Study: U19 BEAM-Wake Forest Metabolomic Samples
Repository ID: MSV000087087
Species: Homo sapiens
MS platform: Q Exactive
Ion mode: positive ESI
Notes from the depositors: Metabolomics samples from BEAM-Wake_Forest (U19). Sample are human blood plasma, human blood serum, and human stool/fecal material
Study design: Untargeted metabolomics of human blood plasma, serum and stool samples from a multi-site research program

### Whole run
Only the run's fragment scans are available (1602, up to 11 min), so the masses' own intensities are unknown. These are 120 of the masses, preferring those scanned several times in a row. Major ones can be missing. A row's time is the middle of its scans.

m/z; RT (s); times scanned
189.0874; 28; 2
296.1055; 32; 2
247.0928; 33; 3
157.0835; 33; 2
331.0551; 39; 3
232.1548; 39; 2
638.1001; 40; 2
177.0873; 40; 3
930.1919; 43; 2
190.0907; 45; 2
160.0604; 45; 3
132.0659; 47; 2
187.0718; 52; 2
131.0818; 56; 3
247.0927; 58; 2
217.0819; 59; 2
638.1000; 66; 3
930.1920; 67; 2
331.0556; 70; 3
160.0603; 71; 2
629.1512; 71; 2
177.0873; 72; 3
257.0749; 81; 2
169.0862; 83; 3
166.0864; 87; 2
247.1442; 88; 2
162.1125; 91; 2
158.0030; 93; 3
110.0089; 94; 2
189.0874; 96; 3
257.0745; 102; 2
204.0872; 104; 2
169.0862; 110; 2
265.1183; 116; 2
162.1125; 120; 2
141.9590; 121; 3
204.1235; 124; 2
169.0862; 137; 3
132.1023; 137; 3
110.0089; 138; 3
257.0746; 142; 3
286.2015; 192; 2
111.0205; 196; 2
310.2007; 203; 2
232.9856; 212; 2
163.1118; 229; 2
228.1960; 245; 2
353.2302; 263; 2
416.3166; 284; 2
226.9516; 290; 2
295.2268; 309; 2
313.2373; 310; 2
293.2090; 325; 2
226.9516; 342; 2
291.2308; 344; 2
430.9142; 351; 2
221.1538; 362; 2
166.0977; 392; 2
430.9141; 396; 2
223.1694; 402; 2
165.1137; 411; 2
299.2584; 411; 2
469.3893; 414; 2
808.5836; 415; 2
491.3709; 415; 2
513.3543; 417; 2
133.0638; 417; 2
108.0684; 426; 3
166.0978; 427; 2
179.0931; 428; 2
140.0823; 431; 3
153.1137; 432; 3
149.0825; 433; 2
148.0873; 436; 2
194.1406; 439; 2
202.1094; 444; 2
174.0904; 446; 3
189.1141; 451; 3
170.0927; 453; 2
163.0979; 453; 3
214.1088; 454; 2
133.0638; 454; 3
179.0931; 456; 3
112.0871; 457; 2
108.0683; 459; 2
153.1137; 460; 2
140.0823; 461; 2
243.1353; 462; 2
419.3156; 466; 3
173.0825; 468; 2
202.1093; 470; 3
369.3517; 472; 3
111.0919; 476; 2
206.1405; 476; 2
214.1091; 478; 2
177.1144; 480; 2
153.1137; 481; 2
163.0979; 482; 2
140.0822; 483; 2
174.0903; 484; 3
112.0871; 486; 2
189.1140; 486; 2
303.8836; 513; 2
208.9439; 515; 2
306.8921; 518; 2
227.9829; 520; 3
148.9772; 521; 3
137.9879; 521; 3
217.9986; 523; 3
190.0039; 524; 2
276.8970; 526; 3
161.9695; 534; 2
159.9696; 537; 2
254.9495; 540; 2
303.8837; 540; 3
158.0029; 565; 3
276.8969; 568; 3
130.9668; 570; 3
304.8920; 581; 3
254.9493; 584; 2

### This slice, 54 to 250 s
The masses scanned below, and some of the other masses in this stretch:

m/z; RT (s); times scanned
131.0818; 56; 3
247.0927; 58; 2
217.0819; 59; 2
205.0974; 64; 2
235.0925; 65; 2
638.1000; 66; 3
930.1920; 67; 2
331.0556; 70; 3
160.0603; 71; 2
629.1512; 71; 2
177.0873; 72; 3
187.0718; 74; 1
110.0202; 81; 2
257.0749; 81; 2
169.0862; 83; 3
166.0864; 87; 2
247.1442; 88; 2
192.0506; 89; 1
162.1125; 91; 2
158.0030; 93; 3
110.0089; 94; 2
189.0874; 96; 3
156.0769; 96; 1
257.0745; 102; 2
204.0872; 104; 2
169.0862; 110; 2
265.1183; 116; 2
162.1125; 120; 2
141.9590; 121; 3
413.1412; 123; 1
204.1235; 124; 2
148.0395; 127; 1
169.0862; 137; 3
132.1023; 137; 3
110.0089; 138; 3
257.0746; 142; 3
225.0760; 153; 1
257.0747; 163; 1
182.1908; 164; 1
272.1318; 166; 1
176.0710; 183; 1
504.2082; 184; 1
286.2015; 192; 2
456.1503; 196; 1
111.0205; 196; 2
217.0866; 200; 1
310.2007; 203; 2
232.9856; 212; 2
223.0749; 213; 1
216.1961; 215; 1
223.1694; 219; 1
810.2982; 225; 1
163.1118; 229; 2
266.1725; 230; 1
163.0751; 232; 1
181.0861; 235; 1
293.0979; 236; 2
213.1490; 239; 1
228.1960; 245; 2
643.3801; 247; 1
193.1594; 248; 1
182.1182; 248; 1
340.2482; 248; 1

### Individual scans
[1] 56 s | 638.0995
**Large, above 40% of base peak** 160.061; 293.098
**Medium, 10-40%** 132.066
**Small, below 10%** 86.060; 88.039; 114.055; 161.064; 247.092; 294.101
By mass alone: 160.061 C6H10NO4+, 132.066 C5H10NO3+. No formula scored well. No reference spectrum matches.

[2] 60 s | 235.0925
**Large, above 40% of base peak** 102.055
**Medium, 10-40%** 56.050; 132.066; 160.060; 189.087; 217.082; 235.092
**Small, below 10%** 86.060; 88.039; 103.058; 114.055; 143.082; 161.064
Likely Ethylenediaminetriacetic acid, O=C(O)CNCCN(CC(=O)O)CC(=O)O (C8H14N2O6, [M+H]+). (p = 0.71). Likely class: Carboxylic acids and derivatives.
Possible structures for C8H14N2O6 [M+H]+ (probability): Ethylenediaminetriacetic acid, O=C(O)CNCCN(CC(=O)O)CC(=O)O (0.71); not listed (0.29)
Peaks: 56.050 C3H6N+; 102.055 C4H8NO2+; 132.066 C5H10NO3+; 160.060 C6H10NO4+; 189.087 C7H13N2O4+; 217.082 C8H13N2O5+; 235.092 C8H15N2O6+ (precursor)

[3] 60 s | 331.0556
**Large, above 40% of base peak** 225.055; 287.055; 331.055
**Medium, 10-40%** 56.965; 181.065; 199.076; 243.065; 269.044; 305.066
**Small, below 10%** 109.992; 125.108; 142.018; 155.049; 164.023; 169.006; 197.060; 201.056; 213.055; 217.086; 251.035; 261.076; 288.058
By mass alone: 125.108 C7H13N2+. Tentative formulas, best first: C9H12N6O6P+ 0.12. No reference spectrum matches.

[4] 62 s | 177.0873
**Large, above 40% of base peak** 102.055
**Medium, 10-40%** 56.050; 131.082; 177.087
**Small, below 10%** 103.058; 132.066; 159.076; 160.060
Likely Ethylenediaminediacetic acid, O=C(O)CNCCNCC(=O)O (C6H12N2O4, [M+H]+). (p = 0.72). Likely class: Carboxylic acids and derivatives.
Possible structures for C6H12N2O4 [M+H]+ (probability): Ethylenediaminediacetic acid, O=C(O)CNCCNCC(=O)O (0.72); 2-[2-aminoethyl(carboxymethyl)amino]acetic acid, NCCN(CC(=O)O)CC(=O)O (0.11); not listed (0.17)
Peaks: 56.050 C3H6N+; 102.055 C4H8NO2+; 131.082 C5H11N2O2+; 132.066 C5H10NO3+; 159.076 C6H11N2O3+; 160.060 C6H10NO4+; 177.087 C6H13N2O4+ (precursor)

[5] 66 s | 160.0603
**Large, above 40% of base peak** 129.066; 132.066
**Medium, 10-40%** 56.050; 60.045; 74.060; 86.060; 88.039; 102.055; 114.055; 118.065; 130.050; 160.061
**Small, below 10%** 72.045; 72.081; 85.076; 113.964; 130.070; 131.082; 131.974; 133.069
Elutes with scan 4, and together they fit one molecule, C6H12N2O4, as [M+H]+ there and [M+H-NH3]+ here. The ion is then C6H10NO4+.
Possible structures (probability): N-(2-hydroxyethyl)iminodiacetic acid, O=C(O)CN(CCO)CC(=O)O as [M+H-H2O]+ (0.26); 2-(2-oxomorpholin-4-yl)acetic acid, O=C(O)CN1CCOC(=O)C1 as [M+H]+ (0.05); not listed (0.69)
Peaks: 56.050 C3H6N+; 60.045 C2H6NO+; 72.081 C4H10N+; 74.060 C3H8NO+; 86.060 C4H8NO+; 88.039 C3H6NO2+; 102.055 C4H8NO2+; 114.055 C5H8NO2+; 130.050 C5H8NO3+; 132.066 C5H10NO3+; 160.061 C6H10NO4+ (precursor)

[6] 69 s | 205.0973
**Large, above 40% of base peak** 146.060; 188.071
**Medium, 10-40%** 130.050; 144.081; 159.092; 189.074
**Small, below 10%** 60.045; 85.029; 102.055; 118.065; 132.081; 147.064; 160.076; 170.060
Likely Tryptophan, NC(Cc1c[nH]c2ccccc12)C(=O)O (C11H12N2O2, [M+H]+). (p = 0.82). Likely class: Indoles and derivatives.
Possible structures for C11H12N2O2 [M+H]+ (probability): Tryptophan, NC(Cc1c[nH]c2ccccc12)C(=O)O (0.82); not listed (0.18)
Peaks: 118.065 C8H8N+; 132.081 C9H10N+; 144.081 C10H10N+; 146.060 C9H8NO+; 159.092 C10H11N2+ tryptophan immonium; 188.071 C11H10NO2+

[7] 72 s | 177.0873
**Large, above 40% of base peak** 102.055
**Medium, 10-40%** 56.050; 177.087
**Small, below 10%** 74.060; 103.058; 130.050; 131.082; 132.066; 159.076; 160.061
Likely Ethylenediaminediacetic acid, O=C(O)CNCCNCC(=O)O (C6H12N2O4, [M+H]+). (p = 0.72). Likely class: Carboxylic acids and derivatives.
Possible structures for C6H12N2O4 [M+H]+ (probability): Ethylenediaminediacetic acid, O=C(O)CNCCNCC(=O)O (0.72); 2-[2-aminoethyl(carboxymethyl)amino]acetic acid, NCCN(CC(=O)O)CC(=O)O (0.11); not listed (0.17)
Peaks: 56.050 C3H6N+; 102.055 C4H8NO2+; 131.082 C5H11N2O2+; 159.076 C6H11N2O3+; 160.061 C6H10NO4+; 177.087 C6H13N2O4+ (precursor)

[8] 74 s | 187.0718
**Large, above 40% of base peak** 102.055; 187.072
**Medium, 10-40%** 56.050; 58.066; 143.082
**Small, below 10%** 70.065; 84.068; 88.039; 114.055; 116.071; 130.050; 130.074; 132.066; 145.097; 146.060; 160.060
Tentative composition C7H11N2O4+. (p = 0.60).
Possible structures for C7H11N2O4 [M]+ (probability): O=C(O)C[N+]1(CC(=O)O)C=NCC1 (0.11); not listed (0.89)
Peaks: 56.050 C3H6N+; 58.066 C3H8N+; 70.065 C4H8N+; 102.055 C4H8NO2+; 114.055 C5H8NO2+; 132.066 C5H10NO3+; 143.082 C6H11N2O2+; 187.072 C7H11N2O4+ (precursor)

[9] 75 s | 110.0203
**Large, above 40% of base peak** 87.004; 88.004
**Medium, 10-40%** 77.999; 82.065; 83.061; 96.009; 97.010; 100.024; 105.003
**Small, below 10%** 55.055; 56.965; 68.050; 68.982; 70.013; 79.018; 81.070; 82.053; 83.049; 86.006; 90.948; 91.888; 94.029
Reads as inorganic or metal-containing ion. (p = 0.91)

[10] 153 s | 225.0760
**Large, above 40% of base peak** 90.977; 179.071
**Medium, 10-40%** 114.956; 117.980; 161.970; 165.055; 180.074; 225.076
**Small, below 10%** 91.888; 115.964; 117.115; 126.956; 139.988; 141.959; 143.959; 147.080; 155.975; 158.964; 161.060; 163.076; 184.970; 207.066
Likely formula C11H12O5 ([M+H]+, ion C11H13O5+). (p = 0.95).
Peaks: 161.060 C10H9O2+; 163.076 C10H11O2+; 165.055 C9H9O3+; 179.071 C10H11O3+; 207.066 C11H11O4+; 225.076 C11H13O5+ (precursor)

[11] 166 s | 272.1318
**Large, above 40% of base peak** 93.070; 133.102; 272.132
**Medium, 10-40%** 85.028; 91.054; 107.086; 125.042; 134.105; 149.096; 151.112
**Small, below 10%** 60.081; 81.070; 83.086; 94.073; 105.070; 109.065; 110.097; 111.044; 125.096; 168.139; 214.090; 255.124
Composition C13H22NO3S+; not identified further. (p = 0.98).
Peaks: 60.081 C3H10N+; 81.070 C6H9+; 83.086 C6H11+; 85.028 C4H5O2+; 91.054 C7H7+; 93.070 C7H9+; 105.070 C8H9+; 107.086 C8H11+; 109.065 C7H9O+; 110.097 C7H12N+; 111.044 C6H7O2+; 125.042 C7H9S+; 125.096 C8H13O+; 133.102 C10H13+; 149.096 C10H13O+; 151.112 C10H15O+; 168.139 C10H18NO+; 214.090 C10H16NO2S+; 272.132 C13H22NO3S+ (precursor)

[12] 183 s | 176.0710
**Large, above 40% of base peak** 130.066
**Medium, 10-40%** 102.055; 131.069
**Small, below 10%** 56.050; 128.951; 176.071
Likely formula C10H9NO2 ([M+H]+, ion C10H10NO2+). (p = 0.99).
Possible structures for C10H9NO2 [M+H]+ (probability): Indole-3-acetic acid, O=C(O)Cc1c[nH]c2ccccc12 (0.29); not listed (0.71)
Peaks: 56.050 C3H6N+; 130.066 C9H8N+; 176.071 C10H10NO2+ (precursor)

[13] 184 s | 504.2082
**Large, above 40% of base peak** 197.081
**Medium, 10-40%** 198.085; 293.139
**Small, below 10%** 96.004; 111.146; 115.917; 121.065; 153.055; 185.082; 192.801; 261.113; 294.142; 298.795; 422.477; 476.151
Likely formula C22H30O12 ([M+NH4]+, ion C22H34NO12+). (p = 0.97).
Peaks: 121.065 C8H9O+; 153.055 C8H9O3+; 185.082 C9H13O4+; 197.081 C10H13O4+; 261.113 C15H17O4+; 293.139 C16H21O5+

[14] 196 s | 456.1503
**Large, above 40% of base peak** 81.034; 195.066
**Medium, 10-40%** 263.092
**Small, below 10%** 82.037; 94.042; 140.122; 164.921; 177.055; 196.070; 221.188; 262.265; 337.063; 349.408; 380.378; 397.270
Likely formula C20H22O11 ([M+NH4]+, ion C20H26NO11+). (p = 0.96).
Peaks: 81.034 C5H5O+; 177.055 C10H9O3+; 195.066 C10H11O4+; 263.092 C14H15O5+

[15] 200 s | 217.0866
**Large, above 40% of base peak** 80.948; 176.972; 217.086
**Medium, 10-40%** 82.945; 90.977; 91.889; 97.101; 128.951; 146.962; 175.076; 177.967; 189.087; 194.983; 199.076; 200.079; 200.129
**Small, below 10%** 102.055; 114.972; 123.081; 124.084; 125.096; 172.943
Precursor loses H2O to 199.076, C2H2O to 175.076. By mass alone: 123.081 C8H11O+. No formula scored well. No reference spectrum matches.

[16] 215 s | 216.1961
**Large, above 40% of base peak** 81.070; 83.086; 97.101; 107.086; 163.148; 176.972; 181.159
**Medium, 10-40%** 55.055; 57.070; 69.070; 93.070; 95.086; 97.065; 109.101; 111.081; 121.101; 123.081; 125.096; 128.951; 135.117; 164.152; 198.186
Composition C12H26NO2+; not identified further. (p = 1.00).
Possible structures for C12H25NO2 [M+H]+ (probability): 12-hydroxydodecanamide, NC(=O)CCCCCCCCCCCO (0.15); 3-hydroxydodecanamide, CCCCCCCCCC(O)CC(N)=O (0.07); not listed (0.78)
Peaks: 55.055 C4H7+; 57.070 C4H9+; 69.070 C5H9+; 81.070 C6H9+; 83.086 C6H11+; 93.070 C7H9+; 95.086 C7H11+; 97.065 C6H9O+; 97.101 C7H13+; 107.086 C8H11+; 109.101 C8H13+; 111.081 C7H11O+; 121.101 C9H13+; 135.117 C10H15+; 163.148 C12H19+; 181.159 C12H21O+; 198.186 C12H24NO+

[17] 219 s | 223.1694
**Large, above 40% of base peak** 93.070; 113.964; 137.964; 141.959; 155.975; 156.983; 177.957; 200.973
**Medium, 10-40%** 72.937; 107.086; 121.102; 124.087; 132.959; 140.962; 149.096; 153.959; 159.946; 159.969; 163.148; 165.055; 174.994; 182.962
Tentative composition C14H23O2+. Some main peaks are unassigned, so the spectrum may be mixed.

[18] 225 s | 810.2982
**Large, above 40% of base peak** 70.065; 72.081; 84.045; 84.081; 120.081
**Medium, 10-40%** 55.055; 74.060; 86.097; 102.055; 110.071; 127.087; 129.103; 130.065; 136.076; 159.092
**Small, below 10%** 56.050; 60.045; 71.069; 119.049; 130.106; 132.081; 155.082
By mass alone: 159.092 C10H11N2+, 136.076 C8H10NO+, 132.081 C9H10N+, 130.065 C9H8N+, 129.103 C6H13N2O+, 127.087 C6H11N2O+, 120.081 C8H10N+, 110.071 C5H8N3+, 102.055 C4H8NO2+, 86.097 C5H12N+, 84.081 C5H10N+, 84.045 C4H6NO+, 74.060 C3H8NO+, 72.081 C4H10N+, 70.065 C4H8N+, 60.045 C2H6NO+, 56.050 C3H6N+, 55.055 C4H7+. Commonly read as 159.092 (tryptophan immonium), 136.076 (tyrosine immonium), 130.065 (indole methylene), though other structures fit. No formula scored well. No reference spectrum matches.

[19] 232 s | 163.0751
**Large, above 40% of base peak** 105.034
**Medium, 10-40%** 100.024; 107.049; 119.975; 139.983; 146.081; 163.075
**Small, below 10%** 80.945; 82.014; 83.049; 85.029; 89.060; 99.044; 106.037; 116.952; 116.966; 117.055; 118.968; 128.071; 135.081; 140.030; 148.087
Likely formula C10H10O2 ([M+H]+, ion C10H11O2+). This scan alone may not settle the call. (p = 0.84).
Possible structures for C10H10O2 [M+H]+ (probability): Benzoylacetone, CC(=O)CC(=O)c1ccccc1 (0.20); Allyl benzoate, C=CCOC(=O)c1ccccc1 (0.11); 6-prop-2-ynoxycyclohexa-1,3-diene-1-carbaldehyde, C#CCOC1CC=CC=C1C=O (0.05); not listed (0.64)
Peaks: 83.049 C5H7O+; 85.029 C4H5O2+; 99.044 C5H7O2+; 105.034 C7H5O+; 107.049 C7H7O+; 135.081 C9H11O+; 163.075 C10H11O2+ (precursor)

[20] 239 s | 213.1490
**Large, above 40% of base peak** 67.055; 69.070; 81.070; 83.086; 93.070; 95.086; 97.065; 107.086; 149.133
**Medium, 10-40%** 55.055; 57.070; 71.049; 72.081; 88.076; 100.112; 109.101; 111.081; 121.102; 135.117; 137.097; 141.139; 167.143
[M+H-H2O]+ of C12H22O4; probably Dodecanedioic acid, O=C(O)CCCCCCCCCCC(=O)O or a near isomer. (p = 0.70).
Peaks: 55.055 C4H7+; 57.070 C4H9+; 67.055 C5H7+; 69.070 C5H9+; 71.049 C4H7O+; 81.070 C6H9+; 83.086 C6H11+; 93.070 C7H9+; 95.086 C7H11+; 97.065 C6H9O+; 107.086 C8H11+; 109.101 C8H13+; 111.081 C7H11O+; 121.102 C9H13+; 135.117 C10H15+; 137.097 C9H13O+; 149.133 C11H17+; 167.143 C11H19O+

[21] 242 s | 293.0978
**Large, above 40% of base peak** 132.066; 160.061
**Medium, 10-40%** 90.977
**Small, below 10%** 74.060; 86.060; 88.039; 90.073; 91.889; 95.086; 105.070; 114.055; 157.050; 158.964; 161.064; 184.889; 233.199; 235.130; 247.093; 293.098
EDTA, O=C(O)CN(CCN(CC(=O)O)CC(=O)O)CC(=O)O; C10H16N2O8, [M+H]+. No standard was run. (p = 0.91). Likely class: Carboxylic acids and derivatives.
Possible structures for C10H16N2O8 [M+H]+ (probability): EDTA, O=C(O)CN(CCN(CC(=O)O)CC(=O)O)CC(=O)O (0.91); not listed (0.09)
Peaks: 86.060 C4H8NO+; 88.039 C3H6NO2+; 95.086 C7H11+; 114.055 C5H8NO2+; 132.066 C5H10NO3+; 160.061 C6H10NO4+; 293.098 C10H17N2O8+ (precursor)

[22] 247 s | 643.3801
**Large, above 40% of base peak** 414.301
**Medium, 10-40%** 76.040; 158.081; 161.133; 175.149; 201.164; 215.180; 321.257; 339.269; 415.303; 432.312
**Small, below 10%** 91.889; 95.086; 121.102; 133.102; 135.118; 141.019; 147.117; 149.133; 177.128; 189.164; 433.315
Likely formula C32H51NO11 ([M+NH4]+, ion C32H55N2O11+). (p = 0.93). Likely class: Steroids and steroid derivatives.
Peaks: 76.040 C2H6NO2+; 95.086 C7H11+; 121.102 C9H13+; 133.102 C10H13+; 135.118 C10H15+; 141.019 C6H5O4+; 147.117 C11H15+; 149.133 C11H17+; 158.081 C7H12NO3+; 161.133 C12H17+; 175.149 C13H19+; 177.128 C12H17O+; 189.164 C14H21+; 201.164 C15H21+; 215.180 C16H23+; 321.257 C24H33+; 339.269 C24H35O+; 414.301 C26H40NO3+; 432.312 C26H42NO4+

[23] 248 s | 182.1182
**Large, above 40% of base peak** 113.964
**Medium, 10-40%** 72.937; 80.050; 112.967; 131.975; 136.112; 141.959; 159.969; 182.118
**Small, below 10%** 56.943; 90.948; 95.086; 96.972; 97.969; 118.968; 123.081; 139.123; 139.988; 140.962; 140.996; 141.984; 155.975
Tentative composition C10H16NO2+. The call may need more than this one scan. Some main peaks are unassigned, so the spectrum may be mixed.

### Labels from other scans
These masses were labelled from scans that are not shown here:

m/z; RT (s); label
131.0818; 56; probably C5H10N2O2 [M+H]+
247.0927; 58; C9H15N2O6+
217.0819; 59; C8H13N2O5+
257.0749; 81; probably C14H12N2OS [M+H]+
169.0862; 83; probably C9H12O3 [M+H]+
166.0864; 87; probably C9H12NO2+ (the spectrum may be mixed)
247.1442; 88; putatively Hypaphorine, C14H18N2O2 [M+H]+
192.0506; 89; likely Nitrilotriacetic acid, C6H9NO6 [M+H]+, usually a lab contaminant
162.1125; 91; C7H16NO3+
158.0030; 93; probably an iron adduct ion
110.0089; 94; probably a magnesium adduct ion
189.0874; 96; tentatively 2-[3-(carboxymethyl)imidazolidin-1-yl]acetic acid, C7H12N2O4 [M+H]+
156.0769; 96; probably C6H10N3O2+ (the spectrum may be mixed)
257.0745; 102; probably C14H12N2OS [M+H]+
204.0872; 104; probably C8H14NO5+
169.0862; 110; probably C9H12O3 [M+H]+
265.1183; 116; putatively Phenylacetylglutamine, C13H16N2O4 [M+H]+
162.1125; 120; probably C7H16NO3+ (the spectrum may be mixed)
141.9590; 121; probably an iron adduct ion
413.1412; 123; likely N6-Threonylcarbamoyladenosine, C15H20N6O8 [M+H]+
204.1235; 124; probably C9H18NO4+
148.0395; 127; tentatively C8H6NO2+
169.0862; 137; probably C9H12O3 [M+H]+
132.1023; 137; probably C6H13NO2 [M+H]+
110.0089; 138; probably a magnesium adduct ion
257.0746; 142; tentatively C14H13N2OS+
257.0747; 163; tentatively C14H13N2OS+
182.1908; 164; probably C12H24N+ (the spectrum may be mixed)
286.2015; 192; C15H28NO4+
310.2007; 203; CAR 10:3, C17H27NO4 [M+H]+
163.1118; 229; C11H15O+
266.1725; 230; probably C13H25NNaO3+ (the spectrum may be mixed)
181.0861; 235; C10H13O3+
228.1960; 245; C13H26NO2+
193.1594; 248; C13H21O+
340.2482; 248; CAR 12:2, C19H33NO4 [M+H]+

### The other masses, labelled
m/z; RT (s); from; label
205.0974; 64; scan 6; likely Tryptophan, C11H12N2O2 [M+H]+
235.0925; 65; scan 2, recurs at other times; likely Ethylenediaminetriacetic acid, C8H14N2O6 [M+H]+ (perhaps background, or a peak's tail)
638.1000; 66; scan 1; not assigned
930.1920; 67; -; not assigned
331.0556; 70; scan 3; not assigned
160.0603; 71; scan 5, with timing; probably [M+H-NH3]+ of the molecule that gives 177.0873 (likely Ethylenediaminediacetic acid)
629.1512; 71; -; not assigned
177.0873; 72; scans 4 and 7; likely Ethylenediaminediacetic acid, C6H12N2O4 [M+H]+
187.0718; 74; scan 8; tentatively C7H11N2O4+
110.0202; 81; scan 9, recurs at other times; probably an inorganic or metal-containing ion (perhaps background, or a peak's tail)
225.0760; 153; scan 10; probably C11H12O5 [M+H]+
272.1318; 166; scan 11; C13H22NO3S+
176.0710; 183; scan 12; probably C10H9NO2 [M+H]+
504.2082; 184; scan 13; probably C22H30O12 [M+NH4]+
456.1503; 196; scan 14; probably C20H22O11 [M+NH4]+
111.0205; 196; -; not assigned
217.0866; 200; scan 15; not assigned
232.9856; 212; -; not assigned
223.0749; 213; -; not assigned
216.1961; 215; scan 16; C12H26NO2+
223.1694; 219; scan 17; tentatively C14H23O2+ (the spectrum may be mixed)
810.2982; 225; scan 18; not assigned
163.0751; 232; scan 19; probably C10H10O2 [M+H]+
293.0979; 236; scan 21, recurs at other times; EDTA, C10H16N2O8 [M+H]+, usually a lab contaminant (perhaps background, or a peak's tail)
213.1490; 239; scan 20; likely Dodecanedioic acid or an isomer, C12H22O4 [M+H-H2O]+
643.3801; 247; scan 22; probably C32H51NO11 [M+NH4]+
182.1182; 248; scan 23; tentatively C10H16NO2+ (the spectrum may be mixed)

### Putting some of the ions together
- At 72 s, 2 masses probably come from one molecule, likely Ethylenediaminediacetic acid (C6H12N2O4): 177.0873 [M+H]+ and 160.0603 [M+H-NH3]+.